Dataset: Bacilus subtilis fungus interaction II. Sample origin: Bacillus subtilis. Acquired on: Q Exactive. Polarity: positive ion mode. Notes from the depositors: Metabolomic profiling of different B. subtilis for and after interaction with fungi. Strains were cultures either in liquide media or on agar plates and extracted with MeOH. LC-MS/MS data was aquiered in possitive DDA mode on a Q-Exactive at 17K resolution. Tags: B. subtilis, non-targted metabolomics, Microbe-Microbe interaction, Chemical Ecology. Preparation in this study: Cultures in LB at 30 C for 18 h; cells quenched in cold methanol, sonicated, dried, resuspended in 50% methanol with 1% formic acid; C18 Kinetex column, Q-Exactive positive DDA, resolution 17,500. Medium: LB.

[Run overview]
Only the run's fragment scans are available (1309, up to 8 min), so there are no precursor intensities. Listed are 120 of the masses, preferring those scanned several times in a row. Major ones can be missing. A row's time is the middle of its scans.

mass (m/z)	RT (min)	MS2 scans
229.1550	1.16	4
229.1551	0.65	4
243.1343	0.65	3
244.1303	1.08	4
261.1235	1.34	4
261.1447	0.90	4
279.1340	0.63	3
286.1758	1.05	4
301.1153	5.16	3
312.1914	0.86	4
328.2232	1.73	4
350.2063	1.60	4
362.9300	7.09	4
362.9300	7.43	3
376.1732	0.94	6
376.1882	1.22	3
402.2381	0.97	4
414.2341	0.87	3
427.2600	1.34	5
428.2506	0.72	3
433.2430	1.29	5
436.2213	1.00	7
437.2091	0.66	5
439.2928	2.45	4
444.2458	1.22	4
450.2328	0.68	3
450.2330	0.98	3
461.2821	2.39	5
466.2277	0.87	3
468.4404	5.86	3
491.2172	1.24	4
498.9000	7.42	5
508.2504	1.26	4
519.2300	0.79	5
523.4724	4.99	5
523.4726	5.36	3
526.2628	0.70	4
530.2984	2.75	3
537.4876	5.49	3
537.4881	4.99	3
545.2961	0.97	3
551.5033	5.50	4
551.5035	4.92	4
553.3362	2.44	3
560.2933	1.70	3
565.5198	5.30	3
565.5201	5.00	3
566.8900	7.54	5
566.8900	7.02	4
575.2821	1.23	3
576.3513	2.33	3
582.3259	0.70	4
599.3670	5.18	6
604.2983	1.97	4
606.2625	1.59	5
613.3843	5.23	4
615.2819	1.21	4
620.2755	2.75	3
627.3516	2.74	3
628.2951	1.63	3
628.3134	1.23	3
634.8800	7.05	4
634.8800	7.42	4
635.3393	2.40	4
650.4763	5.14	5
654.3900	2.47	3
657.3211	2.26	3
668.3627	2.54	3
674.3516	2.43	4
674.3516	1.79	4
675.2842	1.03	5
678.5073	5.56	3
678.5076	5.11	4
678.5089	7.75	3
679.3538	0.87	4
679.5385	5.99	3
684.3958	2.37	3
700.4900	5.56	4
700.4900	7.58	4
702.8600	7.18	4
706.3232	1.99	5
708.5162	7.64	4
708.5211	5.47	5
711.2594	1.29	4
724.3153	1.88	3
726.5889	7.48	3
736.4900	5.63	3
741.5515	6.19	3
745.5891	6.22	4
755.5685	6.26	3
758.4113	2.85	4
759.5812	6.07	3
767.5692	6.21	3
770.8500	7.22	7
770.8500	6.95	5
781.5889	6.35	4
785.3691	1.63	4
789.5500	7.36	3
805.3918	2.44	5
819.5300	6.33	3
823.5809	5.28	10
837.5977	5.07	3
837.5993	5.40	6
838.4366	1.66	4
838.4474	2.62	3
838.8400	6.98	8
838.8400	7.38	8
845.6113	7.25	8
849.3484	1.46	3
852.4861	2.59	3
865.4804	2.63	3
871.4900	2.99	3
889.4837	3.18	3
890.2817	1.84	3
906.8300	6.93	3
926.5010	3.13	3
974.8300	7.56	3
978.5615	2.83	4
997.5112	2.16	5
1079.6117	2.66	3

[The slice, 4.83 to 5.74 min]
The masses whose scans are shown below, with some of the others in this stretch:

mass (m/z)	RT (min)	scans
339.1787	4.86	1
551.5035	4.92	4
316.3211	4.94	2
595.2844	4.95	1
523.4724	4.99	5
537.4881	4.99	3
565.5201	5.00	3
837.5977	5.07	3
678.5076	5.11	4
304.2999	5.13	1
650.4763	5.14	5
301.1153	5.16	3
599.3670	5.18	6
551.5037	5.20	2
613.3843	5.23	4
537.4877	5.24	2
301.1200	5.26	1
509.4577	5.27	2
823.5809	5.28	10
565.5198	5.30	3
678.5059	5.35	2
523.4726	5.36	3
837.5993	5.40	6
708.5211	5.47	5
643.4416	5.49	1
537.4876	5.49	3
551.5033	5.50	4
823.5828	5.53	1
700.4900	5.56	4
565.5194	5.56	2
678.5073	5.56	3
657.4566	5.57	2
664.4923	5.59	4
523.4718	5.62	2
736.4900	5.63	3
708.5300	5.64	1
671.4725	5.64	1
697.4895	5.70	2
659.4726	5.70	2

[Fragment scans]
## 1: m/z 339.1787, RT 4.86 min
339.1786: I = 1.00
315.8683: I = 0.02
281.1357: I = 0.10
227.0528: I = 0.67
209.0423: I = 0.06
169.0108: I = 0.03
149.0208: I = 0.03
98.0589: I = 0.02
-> Likely formula C16H28O6 ([M+Na]+, ion C16H28NaO6+). Confidence 0.93.
Peaks:
- m/z 339.1786 precursor
- m/z 281.1357 C13H22NaO5+
- m/z 227.0528 C8H12NaO6+
- m/z 209.0423 C8H10NaO5+
- m/z 169.0108 C5H6NaO5+
- m/z 149.0208 C6H6NaO3+

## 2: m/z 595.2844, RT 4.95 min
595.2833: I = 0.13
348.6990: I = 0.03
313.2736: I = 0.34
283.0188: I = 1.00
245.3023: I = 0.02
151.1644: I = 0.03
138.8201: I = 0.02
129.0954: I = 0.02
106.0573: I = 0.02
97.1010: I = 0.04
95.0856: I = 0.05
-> Probably LPI 16:0, C25H49O12P, as [M+Na]+. Confidence 0.84.
Peaks:
- m/z 595.2833 precursor
- m/z 313.2736 C19H37O3+
- m/z 283.0188 C6H13NaO9P+
- m/z 95.0856 C7H11+

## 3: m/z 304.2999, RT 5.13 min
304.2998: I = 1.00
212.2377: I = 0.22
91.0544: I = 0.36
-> Ion formula C21H38N+; adduct and structure open. Confidence 1.00. Class: Benzene and substituted derivatives.
Peaks:
- m/z 304.2998 precursor
- m/z 212.2377 C14H30N+
- m/z 91.0544 C7H7+

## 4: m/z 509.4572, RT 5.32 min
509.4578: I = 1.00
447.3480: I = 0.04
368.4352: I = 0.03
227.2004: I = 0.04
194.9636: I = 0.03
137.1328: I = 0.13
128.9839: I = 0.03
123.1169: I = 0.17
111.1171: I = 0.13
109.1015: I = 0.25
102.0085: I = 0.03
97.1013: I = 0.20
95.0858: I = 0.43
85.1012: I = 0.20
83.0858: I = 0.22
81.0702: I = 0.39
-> Tentative composition C32H61O4+. Possibly formed in the source. Confidence 0.81.
Peaks:
- m/z 509.4578 precursor
- m/z 227.2004 C14H27O2+
- m/z 137.1328 C10H17+
- m/z 123.1169 C9H15+
- m/z 111.1171 C8H15+
- m/z 109.1015 C8H13+
- m/z 97.1013 C7H13+
- m/z 95.0858 C7H11+
- m/z 85.1012 C6H13+
- m/z 83.0858 C6H11+
- m/z 81.0702 C6H9+

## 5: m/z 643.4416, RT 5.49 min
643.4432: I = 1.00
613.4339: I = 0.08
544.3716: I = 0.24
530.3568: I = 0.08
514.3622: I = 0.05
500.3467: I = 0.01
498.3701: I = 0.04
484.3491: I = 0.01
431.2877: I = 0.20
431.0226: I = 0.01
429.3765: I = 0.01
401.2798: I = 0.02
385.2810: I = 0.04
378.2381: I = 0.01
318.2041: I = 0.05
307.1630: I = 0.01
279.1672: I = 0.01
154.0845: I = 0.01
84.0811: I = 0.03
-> Tentative composition C34H60N4NaO6+. Confidence 0.81.
Peaks:
- m/z 643.4432 precursor
- m/z 613.4339 C33H58N4NaO5+
- m/z 544.3716 C29H51N3NaO5+
- m/z 530.3568 C28H49N3NaO5+
- m/z 514.3622 C28H49N3NaO4+
- m/z 500.3467 C27H47N3NaO4+
- m/z 84.0811 C5H10N+

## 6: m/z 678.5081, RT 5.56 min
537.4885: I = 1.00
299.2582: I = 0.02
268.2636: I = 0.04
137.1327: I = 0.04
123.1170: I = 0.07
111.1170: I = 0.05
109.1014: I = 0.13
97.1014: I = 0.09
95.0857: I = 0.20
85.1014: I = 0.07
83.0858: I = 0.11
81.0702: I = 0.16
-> Fragments are those of a phosphatidylethanolamine. Mass fits PE 31:0, C36H72NO8P, as [M+H]+.
Peaks:
- m/z 537.4885 C34H65O4+
- m/z 268.2636 C17H34NO+
- m/z 137.1327 C10H17+
- m/z 123.1170 C9H15+
- m/z 111.1170 C8H15+
- m/z 109.1014 C8H13+
- m/z 97.1014 C7H13+
- m/z 95.0857 C7H11+
- m/z 85.1014 C6H13+
- m/z 83.0858 C6H11+
- m/z 81.0702 C6H9+

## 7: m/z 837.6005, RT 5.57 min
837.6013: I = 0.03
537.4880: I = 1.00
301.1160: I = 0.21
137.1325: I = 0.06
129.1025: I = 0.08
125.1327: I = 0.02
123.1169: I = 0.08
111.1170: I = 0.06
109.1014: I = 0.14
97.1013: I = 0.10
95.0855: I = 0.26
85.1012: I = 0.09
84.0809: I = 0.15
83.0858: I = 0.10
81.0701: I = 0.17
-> Likely formula C43H85N2O11P ([M+H]+, ion C43H86N2O11P+). Confidence 0.82. Class: Glycerophospholipids.
Candidates for C43H85N2O11P [M+H]+, with the chance of each:
- CCCCCCCCCCCCCCCC(=O)OC(COC(=O)CCCCCCCCCCCCCC)COP(=O)(O)OCC(O)COC(=O)C(N)CCCCN: 0.17
- CCCCCCCCCCCCCCCC(=O)OCC(COP(=O)(O)OCC(O)COC(=O)C(N)CCCCN)OC(=O)CCCCCCCCCCCCCC (in silico): 0.06
- other: 0.77
Peaks:
- m/z 837.6013 precursor
- m/z 537.4880 C34H65O4+
- m/z 137.1325 C10H17+
- m/z 129.1025 C6H13N2O+
- m/z 123.1169 C9H15+
- m/z 111.1170 C8H15+
- m/z 109.1014 C8H13+
- m/z 97.1013 C7H13+
- m/z 95.0855 C7H11+
- m/z 85.1012 C6H13+
- m/z 84.0809 C5H10N+
- m/z 83.0858 C6H11+
- m/z 81.0701 C6H9+

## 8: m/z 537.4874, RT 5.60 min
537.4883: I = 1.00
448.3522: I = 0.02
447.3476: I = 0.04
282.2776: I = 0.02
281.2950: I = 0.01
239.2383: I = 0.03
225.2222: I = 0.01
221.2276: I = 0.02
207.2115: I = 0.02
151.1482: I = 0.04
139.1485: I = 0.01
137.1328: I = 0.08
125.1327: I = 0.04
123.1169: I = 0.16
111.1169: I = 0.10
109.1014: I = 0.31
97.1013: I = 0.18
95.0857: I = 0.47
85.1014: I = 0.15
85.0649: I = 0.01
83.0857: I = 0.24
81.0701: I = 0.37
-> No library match. Candidate ion formulas, none certain: C34H65O4+, score 0.87. If C34H65O4+: assigned ions: 239.2383 C16H31O+, 207.2115 C15H27+, 151.1482 C11H19+, 137.1328 C10H17+, 125.1327 C9H17+, 123.1169 C9H15+, 111.1169 C8H15+, 109.1014 C8H13+, 97.1013 C7H13+, 95.0857 C7H11+, 85.1014 C6H13+, 83.0857 C6H11+, 81.0701 C6H9+.

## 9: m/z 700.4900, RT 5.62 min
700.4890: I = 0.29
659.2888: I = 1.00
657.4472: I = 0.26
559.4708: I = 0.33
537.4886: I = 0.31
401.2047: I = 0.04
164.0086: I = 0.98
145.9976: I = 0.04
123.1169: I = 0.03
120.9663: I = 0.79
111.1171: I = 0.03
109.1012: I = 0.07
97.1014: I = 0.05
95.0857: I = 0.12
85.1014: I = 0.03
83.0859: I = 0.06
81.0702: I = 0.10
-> Comes out with scan 6, and together they fit one molecule, C36H72NO8P, as [M+H]+ there and [M+Na]+ here. That would make the ion C36H72NNaO8P+.
Peaks:
- m/z 700.4890 precursor
- m/z 657.4472 C34H67NaO8P+
- m/z 559.4708 C34H64NaO4+
- m/z 164.0086 C2H8NNaO4P+
- m/z 145.9976 C2H6NNaO3P+
- m/z 109.1012 C8H13+
- m/z 97.1014 C7H13+
- m/z 95.0857 C7H11+
- m/z 83.0859 C6H11+
- m/z 81.0702 C6H9+

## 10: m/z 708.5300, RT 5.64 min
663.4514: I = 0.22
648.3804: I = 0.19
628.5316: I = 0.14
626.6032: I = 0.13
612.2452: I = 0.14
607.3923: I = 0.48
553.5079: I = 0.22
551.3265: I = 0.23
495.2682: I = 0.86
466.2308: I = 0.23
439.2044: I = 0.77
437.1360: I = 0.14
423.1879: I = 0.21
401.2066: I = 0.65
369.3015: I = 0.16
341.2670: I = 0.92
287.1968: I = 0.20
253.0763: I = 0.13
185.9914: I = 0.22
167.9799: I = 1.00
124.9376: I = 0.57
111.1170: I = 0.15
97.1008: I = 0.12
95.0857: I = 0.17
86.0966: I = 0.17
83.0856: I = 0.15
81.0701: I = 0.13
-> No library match. No formula scored well. Fragments with one fitting formula: 111.1170 C8H15+, 97.1008 C7H13+, 95.0857 C7H11+, 86.0966 C5H12N+, 83.0856 C6H11+, 81.0701 C6H9+. Possible markers: 86.0966 (leucine or isoleucine immonium).

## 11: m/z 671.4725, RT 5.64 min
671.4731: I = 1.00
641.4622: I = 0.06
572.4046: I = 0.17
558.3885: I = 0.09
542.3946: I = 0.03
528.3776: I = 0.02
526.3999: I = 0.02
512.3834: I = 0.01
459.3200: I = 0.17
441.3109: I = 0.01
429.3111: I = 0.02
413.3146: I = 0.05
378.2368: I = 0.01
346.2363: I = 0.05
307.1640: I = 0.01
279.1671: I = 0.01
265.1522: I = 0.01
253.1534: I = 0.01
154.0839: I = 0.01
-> Ion formula C36H64N4NaO6+; adduct and structure open. This ion alone may not settle the call. Confidence 0.96.
Peaks:
- m/z 671.4731 precursor
- m/z 641.4622 C35H62N4NaO5+
- m/z 558.3885 C30H53N3NaO5+
- m/z 528.3776 C29H51N3NaO4+
- m/z 378.2368 C18H33N3NaO4+
- m/z 346.2363 C19H33NNaO3+

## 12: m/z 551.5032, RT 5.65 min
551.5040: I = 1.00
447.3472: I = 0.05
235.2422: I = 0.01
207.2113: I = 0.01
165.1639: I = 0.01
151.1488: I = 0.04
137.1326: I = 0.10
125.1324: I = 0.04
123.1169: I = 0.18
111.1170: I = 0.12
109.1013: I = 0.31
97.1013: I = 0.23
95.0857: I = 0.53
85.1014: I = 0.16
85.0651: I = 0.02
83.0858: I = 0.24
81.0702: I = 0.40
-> Tentative composition C35H67O4+. Confidence 0.70. Class: Glycerolipids.
Peaks:
- m/z 551.5040 precursor
- m/z 151.1488 C11H19+
- m/z 137.1326 C10H17+
- m/z 125.1324 C9H17+
- m/z 123.1169 C9H15+
- m/z 111.1170 C8H15+
- m/z 109.1013 C8H13+
- m/z 97.1013 C7H13+
- m/z 95.0857 C7H11+
- m/z 85.1014 C6H13+
- m/z 83.0858 C6H11+
- m/z 81.0702 C6H9+

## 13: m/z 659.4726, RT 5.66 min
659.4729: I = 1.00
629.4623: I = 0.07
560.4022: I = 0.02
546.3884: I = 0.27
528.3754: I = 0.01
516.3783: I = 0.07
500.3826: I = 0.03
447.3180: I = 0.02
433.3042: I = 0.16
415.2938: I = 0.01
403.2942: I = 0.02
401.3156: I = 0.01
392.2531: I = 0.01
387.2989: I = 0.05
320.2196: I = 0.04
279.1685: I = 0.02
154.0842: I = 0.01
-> Likely formula C35H64N4O6 ([M+Na]+, ion C35H64N4NaO6+). Confidence 0.98.
Peaks:
- m/z 659.4729 precursor
- m/z 629.4623 C34H62N4NaO5+
- m/z 560.4022 C30H55N3NaO5+
- m/z 546.3884 C29H53N3NaO5+
- m/z 500.3826 C28H51N3NaO3+
- m/z 279.1685 C13H24N2NaO3+
- m/z 154.0842 C6H13NNaO2+

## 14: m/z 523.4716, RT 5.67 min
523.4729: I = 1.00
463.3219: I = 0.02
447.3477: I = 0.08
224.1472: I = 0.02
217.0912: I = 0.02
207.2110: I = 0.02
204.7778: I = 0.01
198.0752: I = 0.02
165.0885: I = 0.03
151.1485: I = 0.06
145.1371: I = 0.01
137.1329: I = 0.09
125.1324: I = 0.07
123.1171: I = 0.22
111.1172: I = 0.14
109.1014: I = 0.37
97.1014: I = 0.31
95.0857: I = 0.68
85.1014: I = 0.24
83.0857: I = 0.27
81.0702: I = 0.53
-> Tentative composition C33H63O4+. Confidence 0.66.
Peaks:
- m/z 523.4729 precursor
- m/z 151.1485 C11H19+
- m/z 137.1329 C10H17+
- m/z 125.1324 C9H17+
- m/z 123.1171 C9H15+
- m/z 111.1172 C8H15+
- m/z 109.1014 C8H13+
- m/z 97.1014 C7H13+
- m/z 95.0857 C7H11+
- m/z 85.1014 C6H13+
- m/z 83.0857 C6H11+
- m/z 81.0702 C6H9+

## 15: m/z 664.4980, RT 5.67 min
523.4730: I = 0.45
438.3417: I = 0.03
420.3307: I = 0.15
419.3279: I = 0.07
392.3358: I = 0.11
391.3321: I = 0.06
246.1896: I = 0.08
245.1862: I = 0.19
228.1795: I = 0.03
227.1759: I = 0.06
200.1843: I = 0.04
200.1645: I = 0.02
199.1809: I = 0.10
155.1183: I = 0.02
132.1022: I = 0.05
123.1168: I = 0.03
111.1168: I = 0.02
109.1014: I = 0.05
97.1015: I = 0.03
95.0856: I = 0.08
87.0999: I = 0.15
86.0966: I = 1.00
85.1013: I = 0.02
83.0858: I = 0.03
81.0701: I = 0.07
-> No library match. No formula scored well. Fragments with one fitting formula: 109.1014 C8H13+, 95.0856 C7H11+, 86.0966 C5H12N+, 81.0701 C6H9+. Possible markers: 86.0966 (leucine or isoleucine immonium).

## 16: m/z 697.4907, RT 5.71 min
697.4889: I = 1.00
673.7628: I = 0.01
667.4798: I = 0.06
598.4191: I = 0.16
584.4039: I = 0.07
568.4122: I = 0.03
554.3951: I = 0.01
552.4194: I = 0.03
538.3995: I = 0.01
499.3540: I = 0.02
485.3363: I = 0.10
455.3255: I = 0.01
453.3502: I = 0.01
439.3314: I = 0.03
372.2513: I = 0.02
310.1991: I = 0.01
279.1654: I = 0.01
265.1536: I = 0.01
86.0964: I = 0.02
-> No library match. No formula scored well. Losses from the precursor: CH2O to 667.4798. Fragments with one fitting formula: 86.0964 C5H12N+.

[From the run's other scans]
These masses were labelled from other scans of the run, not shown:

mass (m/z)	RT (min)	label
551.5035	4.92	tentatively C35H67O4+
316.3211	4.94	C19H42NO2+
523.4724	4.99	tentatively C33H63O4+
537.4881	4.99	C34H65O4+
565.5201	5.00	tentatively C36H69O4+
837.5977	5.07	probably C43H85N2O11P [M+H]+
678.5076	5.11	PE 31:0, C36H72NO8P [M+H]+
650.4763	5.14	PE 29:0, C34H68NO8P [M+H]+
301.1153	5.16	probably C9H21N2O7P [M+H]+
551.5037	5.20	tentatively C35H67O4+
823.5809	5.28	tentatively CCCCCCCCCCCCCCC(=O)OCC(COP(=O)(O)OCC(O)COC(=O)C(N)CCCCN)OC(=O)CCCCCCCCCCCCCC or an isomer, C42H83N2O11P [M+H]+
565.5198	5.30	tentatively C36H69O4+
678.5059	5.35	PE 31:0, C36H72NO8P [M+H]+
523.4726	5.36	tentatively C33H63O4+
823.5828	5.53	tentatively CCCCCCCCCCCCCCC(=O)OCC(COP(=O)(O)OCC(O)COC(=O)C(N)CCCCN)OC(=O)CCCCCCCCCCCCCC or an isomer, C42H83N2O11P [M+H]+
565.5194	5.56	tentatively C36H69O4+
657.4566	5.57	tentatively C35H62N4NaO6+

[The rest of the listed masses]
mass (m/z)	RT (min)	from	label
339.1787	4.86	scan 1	probably C16H28O6 [M+Na]+
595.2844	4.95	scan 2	likely LPI 16:0, C25H49O12P [M+Na]+
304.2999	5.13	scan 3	C21H38N+
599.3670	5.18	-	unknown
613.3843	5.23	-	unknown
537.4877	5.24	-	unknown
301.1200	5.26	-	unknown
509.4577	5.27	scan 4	tentatively C32H61O4+
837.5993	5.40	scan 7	probably C43H85N2O11P [M+H]+
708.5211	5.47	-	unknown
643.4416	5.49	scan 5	tentatively C34H60N4NaO6+
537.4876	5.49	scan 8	unknown
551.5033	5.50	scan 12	tentatively C35H67O4+
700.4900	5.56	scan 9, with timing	probably [M+Na]+ of the molecule that gives 678.5073 (PE 31:0)
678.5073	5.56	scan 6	PE 31:0, C36H72NO8P [M+H]+
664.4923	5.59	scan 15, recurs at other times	unknown (perhaps background, or a peak's tail)
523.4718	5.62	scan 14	tentatively C33H63O4+
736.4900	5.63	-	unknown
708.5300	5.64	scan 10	unknown
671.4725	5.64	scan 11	probably C36H64N4NaO6+
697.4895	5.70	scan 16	unknown
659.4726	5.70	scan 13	probably C35H64N4O6 [M+Na]+

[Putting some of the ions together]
- At 5.56 min, 2 masses probably come from one molecule, PE 31:0 (C36H72NO8P): 678.5073 [M+H]+ and 700.4900 [M+Na]+.